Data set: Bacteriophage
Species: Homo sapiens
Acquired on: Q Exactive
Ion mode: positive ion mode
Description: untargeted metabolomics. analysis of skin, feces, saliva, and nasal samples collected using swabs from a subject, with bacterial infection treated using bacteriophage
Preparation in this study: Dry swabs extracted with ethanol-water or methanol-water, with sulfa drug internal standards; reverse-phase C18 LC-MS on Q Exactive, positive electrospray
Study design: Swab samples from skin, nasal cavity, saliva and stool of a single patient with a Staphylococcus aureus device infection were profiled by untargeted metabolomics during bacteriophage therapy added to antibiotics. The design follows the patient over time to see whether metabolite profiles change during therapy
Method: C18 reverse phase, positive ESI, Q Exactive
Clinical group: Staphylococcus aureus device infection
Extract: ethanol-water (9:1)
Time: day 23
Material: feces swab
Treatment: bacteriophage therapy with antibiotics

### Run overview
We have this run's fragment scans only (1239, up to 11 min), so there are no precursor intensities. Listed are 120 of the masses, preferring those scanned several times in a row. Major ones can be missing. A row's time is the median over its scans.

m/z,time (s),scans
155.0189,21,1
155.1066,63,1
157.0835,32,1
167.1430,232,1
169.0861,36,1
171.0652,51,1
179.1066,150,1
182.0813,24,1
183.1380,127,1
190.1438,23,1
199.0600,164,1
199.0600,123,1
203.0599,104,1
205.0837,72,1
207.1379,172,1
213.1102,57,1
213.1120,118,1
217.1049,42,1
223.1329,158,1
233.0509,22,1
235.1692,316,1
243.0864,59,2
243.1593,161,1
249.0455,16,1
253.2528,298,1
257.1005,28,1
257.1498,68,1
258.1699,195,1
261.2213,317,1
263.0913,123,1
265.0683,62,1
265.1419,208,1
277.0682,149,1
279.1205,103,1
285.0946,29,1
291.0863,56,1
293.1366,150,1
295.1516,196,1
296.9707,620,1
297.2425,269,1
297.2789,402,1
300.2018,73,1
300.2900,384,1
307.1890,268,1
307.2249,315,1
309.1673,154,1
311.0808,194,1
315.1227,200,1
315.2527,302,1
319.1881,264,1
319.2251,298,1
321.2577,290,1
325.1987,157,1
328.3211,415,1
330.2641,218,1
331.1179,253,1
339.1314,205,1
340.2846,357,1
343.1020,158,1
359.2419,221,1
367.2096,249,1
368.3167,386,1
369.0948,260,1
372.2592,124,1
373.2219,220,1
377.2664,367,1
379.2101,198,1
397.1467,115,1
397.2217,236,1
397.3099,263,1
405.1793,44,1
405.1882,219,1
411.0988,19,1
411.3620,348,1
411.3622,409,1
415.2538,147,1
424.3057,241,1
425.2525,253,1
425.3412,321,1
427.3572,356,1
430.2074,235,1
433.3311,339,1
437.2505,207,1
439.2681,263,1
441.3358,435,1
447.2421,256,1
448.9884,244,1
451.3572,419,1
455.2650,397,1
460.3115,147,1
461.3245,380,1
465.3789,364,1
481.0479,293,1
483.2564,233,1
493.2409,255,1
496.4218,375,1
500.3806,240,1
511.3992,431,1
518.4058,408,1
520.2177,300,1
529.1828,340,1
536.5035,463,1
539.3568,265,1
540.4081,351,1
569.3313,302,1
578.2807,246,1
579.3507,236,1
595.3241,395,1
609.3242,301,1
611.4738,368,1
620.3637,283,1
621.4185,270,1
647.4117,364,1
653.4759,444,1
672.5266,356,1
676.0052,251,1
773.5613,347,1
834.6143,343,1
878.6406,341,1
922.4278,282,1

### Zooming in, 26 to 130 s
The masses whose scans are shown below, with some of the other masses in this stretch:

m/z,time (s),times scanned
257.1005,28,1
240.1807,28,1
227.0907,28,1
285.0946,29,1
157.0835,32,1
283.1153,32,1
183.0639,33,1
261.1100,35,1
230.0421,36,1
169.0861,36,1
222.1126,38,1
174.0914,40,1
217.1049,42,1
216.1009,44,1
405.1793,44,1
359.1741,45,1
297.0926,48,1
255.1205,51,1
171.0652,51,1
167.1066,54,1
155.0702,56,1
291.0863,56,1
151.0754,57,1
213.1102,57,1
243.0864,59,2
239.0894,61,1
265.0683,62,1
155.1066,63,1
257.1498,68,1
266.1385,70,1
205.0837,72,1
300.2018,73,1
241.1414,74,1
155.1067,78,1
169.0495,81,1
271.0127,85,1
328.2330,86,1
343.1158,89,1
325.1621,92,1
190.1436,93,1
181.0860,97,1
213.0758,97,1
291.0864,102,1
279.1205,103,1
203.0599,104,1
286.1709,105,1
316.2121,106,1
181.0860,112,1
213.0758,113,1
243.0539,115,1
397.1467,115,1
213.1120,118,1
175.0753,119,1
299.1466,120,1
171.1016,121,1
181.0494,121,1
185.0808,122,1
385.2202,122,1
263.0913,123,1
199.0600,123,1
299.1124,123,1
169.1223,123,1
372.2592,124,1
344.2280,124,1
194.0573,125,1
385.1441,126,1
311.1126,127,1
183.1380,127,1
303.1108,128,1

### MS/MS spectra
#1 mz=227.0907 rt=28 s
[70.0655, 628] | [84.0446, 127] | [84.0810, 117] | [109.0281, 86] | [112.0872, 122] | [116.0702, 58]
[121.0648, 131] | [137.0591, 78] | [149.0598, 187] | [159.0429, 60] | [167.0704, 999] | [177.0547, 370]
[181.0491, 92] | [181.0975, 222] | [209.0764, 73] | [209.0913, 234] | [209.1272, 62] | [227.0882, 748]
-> Losses from the precursor: C2H4O2 to 167.0704. Fragments with one fitting formula: 121.0648 C8H9O+, 116.0702 C5H10NO2+, 112.0872 C5H10N3+, 109.0281 C6H5O2+, 84.0810 C5H10N+, 84.0446 C4H6NO+, 70.0655 C4H8N+. Commonly read as 70.0655 (proline immonium), though other structures fit. No formula scored well. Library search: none.

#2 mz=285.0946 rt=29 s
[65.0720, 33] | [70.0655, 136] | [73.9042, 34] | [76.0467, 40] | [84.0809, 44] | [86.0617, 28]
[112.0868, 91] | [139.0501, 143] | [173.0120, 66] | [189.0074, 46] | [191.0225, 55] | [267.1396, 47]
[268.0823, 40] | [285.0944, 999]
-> Fragments with one fitting formula: 139.0501 C6H7N2O2+, 112.0868 C5H10N3+, 84.0809 C5H10N+, 70.0655 C4H8N+. Commonly read as 84.0809 (lysine or pipecolate immonium), 70.0655 (proline immonium), though other structures fit. Formula candidates: C9H13N6O5+ 0.08. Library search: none.

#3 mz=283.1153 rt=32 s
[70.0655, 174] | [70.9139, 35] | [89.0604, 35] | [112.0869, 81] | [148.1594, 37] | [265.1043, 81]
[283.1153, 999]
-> Losses from the precursor: H2O to 265.1043. Formula candidates: C10H15N6O4+ 0.66. The first would be C10H14N6O4 as [M+H]+. Under C10H15N6O4+: assigned product ions: 265.1043 C10H13N6O3+, 112.0869 C5H10N3+, 89.0604 C4H9O2+, 70.0655 C4H8N+. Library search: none.

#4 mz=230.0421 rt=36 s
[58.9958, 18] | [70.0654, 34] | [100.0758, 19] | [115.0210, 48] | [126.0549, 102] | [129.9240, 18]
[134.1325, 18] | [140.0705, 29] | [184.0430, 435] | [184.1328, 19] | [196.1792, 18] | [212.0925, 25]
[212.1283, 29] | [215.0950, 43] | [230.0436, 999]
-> Ion formula probably C10H9NNaO4+. This ion alone may not settle the call.

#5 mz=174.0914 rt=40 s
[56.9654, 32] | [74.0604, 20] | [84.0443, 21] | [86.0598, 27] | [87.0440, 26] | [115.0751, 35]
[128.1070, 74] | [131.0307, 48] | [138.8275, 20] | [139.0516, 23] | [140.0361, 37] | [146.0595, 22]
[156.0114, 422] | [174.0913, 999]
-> No formula scored well. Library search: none.

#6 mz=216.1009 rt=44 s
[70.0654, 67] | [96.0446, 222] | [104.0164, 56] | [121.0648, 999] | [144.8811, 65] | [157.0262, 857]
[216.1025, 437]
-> Likely formula C13H13NO2 ([M+H]+, ion C13H14NO2+).
Peak formulas, by exact mass: 70.0654 = C4H8N+; 96.0446 = C5H6NO+; 121.0648 = C8H9O+ loss of C5H5NO; 216.1025 = C13H14NO2+ (precursor)

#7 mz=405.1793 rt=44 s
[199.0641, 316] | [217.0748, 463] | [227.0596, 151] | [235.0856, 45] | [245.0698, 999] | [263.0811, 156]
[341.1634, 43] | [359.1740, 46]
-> Formula candidates: C16H29N4O6S+ 0.10. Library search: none.

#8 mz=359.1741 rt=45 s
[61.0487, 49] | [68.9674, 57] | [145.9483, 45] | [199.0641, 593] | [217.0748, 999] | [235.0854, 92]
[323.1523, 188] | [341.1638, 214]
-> Losses from the precursor: H2O to 341.1638, 2 H2O to 323.1523. No formula scored well. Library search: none.

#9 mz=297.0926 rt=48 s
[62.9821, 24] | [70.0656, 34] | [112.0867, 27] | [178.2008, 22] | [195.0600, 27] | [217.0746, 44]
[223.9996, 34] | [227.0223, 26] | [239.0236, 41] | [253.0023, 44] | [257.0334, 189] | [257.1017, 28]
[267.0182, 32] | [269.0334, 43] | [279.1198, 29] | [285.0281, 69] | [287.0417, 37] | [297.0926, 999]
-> Fragments with one fitting formula: 112.0867 C5H10N3+, 70.0656 C4H8N+. Commonly read as 70.0656 (proline immonium), though other structures fit. No formula scored well. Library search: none.

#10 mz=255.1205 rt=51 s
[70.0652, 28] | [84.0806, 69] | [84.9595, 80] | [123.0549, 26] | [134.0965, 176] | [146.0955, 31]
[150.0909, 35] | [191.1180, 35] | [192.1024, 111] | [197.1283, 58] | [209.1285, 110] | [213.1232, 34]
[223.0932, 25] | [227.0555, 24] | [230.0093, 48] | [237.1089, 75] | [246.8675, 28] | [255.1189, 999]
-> Losses from the precursor: H2O to 237.1089. Fragments with one fitting formula: 134.0965 C9H12N+, 123.0549 C6H7N2O+, 84.0806 C5H10N+, 70.0652 C4H8N+. Commonly read as 84.0806 (lysine or pipecolate immonium), 70.0652 (proline immonium), though other structures fit. No formula scored well. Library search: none.

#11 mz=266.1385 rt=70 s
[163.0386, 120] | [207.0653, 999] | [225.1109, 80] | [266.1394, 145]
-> Likely formula C14H20NO4 ([M]+, ion C14H20NO4+).
Peak formulas, by exact mass: 163.0386 = C9H7O3+; 207.0653 = C11H11O4+ loss of C3H9N; 266.1394 = C14H20NO4+ (precursor)
Chance of each structure for C14H20NO4 [M]+: Caffeoylcholine, C[N+](C)(C)CCOC(=O)C=Cc1ccc(O)c(O)c1 32%; none of these 68%

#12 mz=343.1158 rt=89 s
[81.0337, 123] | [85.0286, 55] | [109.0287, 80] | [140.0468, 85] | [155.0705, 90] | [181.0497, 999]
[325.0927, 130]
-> Fragments with one fitting formula: 155.0705 C8H11O3+, 109.0287 C6H5O2+, 85.0286 C4H5O2+, 81.0337 C5H5O+. No formula scored well. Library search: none.

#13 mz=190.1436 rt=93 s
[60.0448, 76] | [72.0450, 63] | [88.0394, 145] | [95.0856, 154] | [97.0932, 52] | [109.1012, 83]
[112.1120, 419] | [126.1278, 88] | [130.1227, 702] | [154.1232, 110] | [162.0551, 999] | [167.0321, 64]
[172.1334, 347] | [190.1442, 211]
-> Likely formula C9H19NO3 ([M+H]+, ion C9H20NO3+).
Peak formulas, by exact mass: 60.0448 = C2H6NO+; 72.0450 = C3H6NO+; 88.0394 = C3H6NO2+; 95.0856 = C7H11+; 109.1012 = C8H13+; 112.1120 = C7H14N+ loss of C2H6O3; 126.1278 = C8H16N+ loss of CH2O2 + H2O; 130.1227 = C7H16NO+ loss of C2H4O2; 154.1232 = C9H16NO+ loss of 2 H2O; 172.1334 = C9H18NO2+ loss of H2O; 190.1442 = C9H20NO3+ (precursor)
Chance of each structure for C9H19NO3 [M+H]+: CCCCCC(O)C(N)CC(=O)O (in silico) 12%; CCCCC(O)CC(N)CC(=O)O (in silico) 5%; none of these 83%

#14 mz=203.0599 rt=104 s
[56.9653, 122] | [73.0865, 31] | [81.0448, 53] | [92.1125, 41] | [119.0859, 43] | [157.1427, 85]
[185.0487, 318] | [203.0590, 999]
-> Probably not a sample metabolite as such: calcium adduct ion, CaC7H15O4+. This scan alone may not settle the call.

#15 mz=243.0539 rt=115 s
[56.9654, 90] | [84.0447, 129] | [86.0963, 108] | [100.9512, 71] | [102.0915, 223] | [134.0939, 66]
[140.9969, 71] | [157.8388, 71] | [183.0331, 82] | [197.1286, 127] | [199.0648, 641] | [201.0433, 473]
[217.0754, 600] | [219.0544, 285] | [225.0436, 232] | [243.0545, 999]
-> Losses from the precursor: H2O to 225.0436, C2H2O to 201.0433, CO2 to 199.0648, C2H4O2 to 183.0331. Fragments with one fitting formula: 84.0447 C4H6NO+. Commonly read as 84.0447 (glutamate or glutamine fragment), though other structures fit. No formula scored well. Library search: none.

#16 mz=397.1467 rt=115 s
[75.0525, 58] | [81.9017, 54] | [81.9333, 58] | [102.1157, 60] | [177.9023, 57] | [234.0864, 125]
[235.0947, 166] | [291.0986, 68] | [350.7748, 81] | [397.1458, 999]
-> Ion formula probably C17H26NaO9+.

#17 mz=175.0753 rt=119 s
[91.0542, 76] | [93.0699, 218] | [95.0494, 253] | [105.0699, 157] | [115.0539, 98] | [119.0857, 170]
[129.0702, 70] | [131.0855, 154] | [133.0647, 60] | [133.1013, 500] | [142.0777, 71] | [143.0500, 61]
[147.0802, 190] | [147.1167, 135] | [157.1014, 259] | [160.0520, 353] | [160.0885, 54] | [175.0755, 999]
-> Composition C11H11O2+; not identified further.
Peak formulas, by exact mass: 91.0542 = C7H7+ loss of C4H4O2; 93.0699 = C7H9+ loss of C4H2O2; 95.0494 = C6H7O+ loss of C5H4O; 105.0699 = C8H9+ loss of C3H2O2; 115.0539 = C9H7+ loss of C2H4O2; 119.0857 = C9H11+ loss of C2O2; 129.0702 = C10H9+ loss of CH2O2; 131.0855 = C10H11+ loss of CO2; 133.0647 = C9H9O+ loss of C2H2O; 143.0500 = C10H7O+ loss of CH4O; 147.0802 = C10H11O+ loss of CO; 160.0520 = C10H8O2+•; 175.0755 = C11H11O2+ (precursor)

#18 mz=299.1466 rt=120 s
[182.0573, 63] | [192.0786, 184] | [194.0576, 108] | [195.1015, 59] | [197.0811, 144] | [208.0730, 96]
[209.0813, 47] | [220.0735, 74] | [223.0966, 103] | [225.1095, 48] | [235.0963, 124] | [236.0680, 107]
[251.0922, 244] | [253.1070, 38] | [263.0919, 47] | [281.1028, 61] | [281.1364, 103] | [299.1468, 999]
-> Losses from the precursor: H2O to 281.1364. No formula scored well. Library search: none.

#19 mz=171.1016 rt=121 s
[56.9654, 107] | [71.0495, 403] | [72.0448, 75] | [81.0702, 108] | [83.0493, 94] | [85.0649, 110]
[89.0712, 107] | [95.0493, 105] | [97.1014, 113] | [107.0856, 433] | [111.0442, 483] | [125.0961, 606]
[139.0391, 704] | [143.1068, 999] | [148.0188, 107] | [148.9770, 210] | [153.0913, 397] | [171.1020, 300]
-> Likely formula C9H14O3 ([M+H]+, ion C9H15O3+).
Peak formulas, by exact mass: 71.0495 = C4H7O+; 81.0702 = C6H9+ loss of C3H6O3; 83.0493 = C5H7O+ loss of C4H8O2; 85.0649 = C5H9O+ loss of C4H6O2; 95.0493 = C6H7O+ loss of C3H8O2; 97.1014 = C7H13+ loss of C2H2O3; 107.0856 = C8H11+ loss of CH2O2 + H2O; 111.0442 = C6H7O2+ loss of C3H8O; 125.0961 = C8H13O+ loss of CH2O2; 143.1068 = C8H15O2+ loss of CO; 153.0913 = C9H13O2+ loss of H2O; 171.1020 = C9H15O3+ (precursor)
Chance of each structure for C9H14O3 [M+H]+: 3-butyl-5-hydroxy-5-methylfuran-2-one, CCCCC1=CC(C)(O)OC1=O 12%; 4-butyl-3-hydroxy-2-methyl-2H-furan-5-one, CCCCC1=C(O)C(C)OC1=O 4%; 5-pentanoyloxolan-2-one, CCCCC(=O)C1CCC(=O)O1 4%; none of these 80%

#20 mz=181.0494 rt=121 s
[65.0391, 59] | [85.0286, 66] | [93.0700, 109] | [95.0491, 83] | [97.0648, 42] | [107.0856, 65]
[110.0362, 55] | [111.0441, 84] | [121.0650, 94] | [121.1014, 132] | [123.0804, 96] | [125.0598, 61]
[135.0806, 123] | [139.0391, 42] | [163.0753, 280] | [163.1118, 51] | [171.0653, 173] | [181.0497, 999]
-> Composition C9H9O4+; not identified further.

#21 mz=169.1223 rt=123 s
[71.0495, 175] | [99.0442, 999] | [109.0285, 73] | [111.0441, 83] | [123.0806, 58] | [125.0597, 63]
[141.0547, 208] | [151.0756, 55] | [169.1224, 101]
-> Likely formula C10H16O2 ([M+H]+, ion C10H17O2+).
Peak formulas, by exact mass: 71.0495 = C4H7O+ loss of C6H10O; 99.0442 = C5H7O2+ loss of C5H10; 111.0441 = C6H7O2+ loss of C4H10; 123.0806 = C8H11O+ loss of C2H6O; 125.0597 = C7H9O2+ loss of C3H8; 169.1224 = C10H17O2+ (precursor)

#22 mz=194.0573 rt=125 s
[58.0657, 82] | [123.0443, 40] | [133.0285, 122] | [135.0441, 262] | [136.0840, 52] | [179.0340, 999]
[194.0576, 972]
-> Probably not a sample metabolite as such: calcium adduct ion, CaC4H14N2O4+.

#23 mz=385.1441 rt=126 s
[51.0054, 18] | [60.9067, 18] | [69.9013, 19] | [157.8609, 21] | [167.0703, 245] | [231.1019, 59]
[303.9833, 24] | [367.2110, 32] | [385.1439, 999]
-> Formula candidates: C25H21O4+ 0.18. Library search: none.

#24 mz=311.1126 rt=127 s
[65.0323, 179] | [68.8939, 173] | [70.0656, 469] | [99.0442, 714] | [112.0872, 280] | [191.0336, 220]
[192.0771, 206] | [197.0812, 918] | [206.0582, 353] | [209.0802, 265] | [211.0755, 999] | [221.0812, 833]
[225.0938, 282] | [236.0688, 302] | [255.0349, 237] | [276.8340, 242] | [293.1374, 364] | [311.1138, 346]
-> Fragments with one fitting formula: 112.0872 C5H10N3+, 99.0442 C5H7O2+, 70.0656 C4H8N+. Commonly read as 70.0656 (proline immonium), though other structures fit. No formula scored well. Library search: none.

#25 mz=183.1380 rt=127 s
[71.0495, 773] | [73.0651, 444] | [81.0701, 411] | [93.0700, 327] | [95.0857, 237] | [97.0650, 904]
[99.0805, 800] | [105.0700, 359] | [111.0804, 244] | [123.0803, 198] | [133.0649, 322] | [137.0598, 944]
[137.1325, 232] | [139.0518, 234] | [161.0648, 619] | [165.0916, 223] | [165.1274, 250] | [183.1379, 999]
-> Likely formula C11H18O2 ([M+H]+, ion C11H19O2+).
Peak formulas, by exact mass: 71.0495 = C4H7O+; 73.0651 = C4H9O+; 81.0701 = C6H9+; 93.0700 = C7H9+ loss of C4H10O2; 95.0857 = C7H11+ loss of C4H8O2; 97.0650 = C6H9O+ loss of C5H10O; 99.0805 = C6H11O+ loss of C5H8O; 105.0700 = C8H9+; 111.0804 = C7H11O+ loss of C4H8O; 123.0803 = C8H11O+ loss of C3H8O; 137.1325 = C10H17+ loss of CH2O2; 165.1274 = C11H17O+ loss of H2O; 183.1379 = C11H19O2+ (precursor)

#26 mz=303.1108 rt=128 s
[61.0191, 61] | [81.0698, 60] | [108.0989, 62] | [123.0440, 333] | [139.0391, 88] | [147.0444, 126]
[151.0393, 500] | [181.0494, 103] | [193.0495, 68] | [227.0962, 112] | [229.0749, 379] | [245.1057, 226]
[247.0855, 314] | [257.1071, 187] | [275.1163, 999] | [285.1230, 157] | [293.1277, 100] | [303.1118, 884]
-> Losses from the precursor: CO to 275.1163. Fragments with one fitting formula: 139.0391 C7H7O3+, 123.0440 C7H7O2+, 81.0698 C6H9+. No formula scored well. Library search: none.

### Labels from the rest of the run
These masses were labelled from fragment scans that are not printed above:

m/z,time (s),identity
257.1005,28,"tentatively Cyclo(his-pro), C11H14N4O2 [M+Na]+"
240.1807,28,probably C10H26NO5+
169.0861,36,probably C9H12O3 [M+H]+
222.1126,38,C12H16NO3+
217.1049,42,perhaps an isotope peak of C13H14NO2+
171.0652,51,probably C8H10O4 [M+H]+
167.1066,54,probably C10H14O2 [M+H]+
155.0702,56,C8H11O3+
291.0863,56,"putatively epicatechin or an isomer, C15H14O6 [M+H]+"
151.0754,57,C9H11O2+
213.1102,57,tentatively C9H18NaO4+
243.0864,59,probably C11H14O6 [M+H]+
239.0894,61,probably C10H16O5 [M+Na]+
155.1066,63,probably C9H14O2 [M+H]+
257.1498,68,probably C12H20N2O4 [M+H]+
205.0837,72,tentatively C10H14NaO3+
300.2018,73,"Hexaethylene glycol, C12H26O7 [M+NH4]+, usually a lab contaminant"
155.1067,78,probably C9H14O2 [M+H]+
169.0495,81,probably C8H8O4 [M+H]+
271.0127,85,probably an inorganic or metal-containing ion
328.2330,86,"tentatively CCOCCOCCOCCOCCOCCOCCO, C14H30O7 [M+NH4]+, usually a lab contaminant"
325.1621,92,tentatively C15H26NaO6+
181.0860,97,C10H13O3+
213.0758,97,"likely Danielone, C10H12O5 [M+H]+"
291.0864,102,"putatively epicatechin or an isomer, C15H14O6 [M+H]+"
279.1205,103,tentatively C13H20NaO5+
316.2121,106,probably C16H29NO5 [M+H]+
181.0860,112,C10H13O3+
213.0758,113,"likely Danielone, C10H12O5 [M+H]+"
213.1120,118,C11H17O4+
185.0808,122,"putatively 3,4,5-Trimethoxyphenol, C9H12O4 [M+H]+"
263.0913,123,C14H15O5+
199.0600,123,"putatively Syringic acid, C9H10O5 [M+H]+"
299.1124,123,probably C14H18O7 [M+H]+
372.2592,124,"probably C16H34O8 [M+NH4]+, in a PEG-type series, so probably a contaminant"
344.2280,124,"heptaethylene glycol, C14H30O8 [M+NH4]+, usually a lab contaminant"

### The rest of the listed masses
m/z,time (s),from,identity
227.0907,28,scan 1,unlabelled
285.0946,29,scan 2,unlabelled
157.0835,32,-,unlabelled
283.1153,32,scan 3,unlabelled
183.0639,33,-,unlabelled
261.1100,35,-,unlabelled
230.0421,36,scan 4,tentatively C10H9NNaO4+
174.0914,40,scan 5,unlabelled
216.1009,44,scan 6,probably C13H13NO2 [M+H]+
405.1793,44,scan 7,unlabelled
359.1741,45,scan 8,unlabelled
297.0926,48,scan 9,unlabelled
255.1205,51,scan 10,unlabelled
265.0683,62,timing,probably [M+Na]+ of the molecule that gives 243.0864 (C11H14O6)
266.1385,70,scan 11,probably C14H20NO4 [M]+
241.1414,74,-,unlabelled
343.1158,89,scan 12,unlabelled
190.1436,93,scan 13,probably C9H19NO3 [M+H]+
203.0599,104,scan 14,probably a calcium adduct ion
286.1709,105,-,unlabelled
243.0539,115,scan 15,unlabelled
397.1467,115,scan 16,tentatively C17H26NaO9+
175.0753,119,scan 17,C11H11O2+
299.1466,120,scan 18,unlabelled
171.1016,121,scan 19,probably C9H14O3 [M+H]+
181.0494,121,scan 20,probably C9H9O4+
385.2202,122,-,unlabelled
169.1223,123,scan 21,probably C10H16O2 [M+H]+
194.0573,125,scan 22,probably a calcium adduct ion
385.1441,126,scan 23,unlabelled
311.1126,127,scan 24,unlabelled
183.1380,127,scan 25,probably C11H18O2 [M+H]+
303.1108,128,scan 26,unlabelled

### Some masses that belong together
- At 59 s, 2 masses probably come from one molecule, C11H14O6: 243.0864 [M+H]+ and 265.0683 [M+Na]+.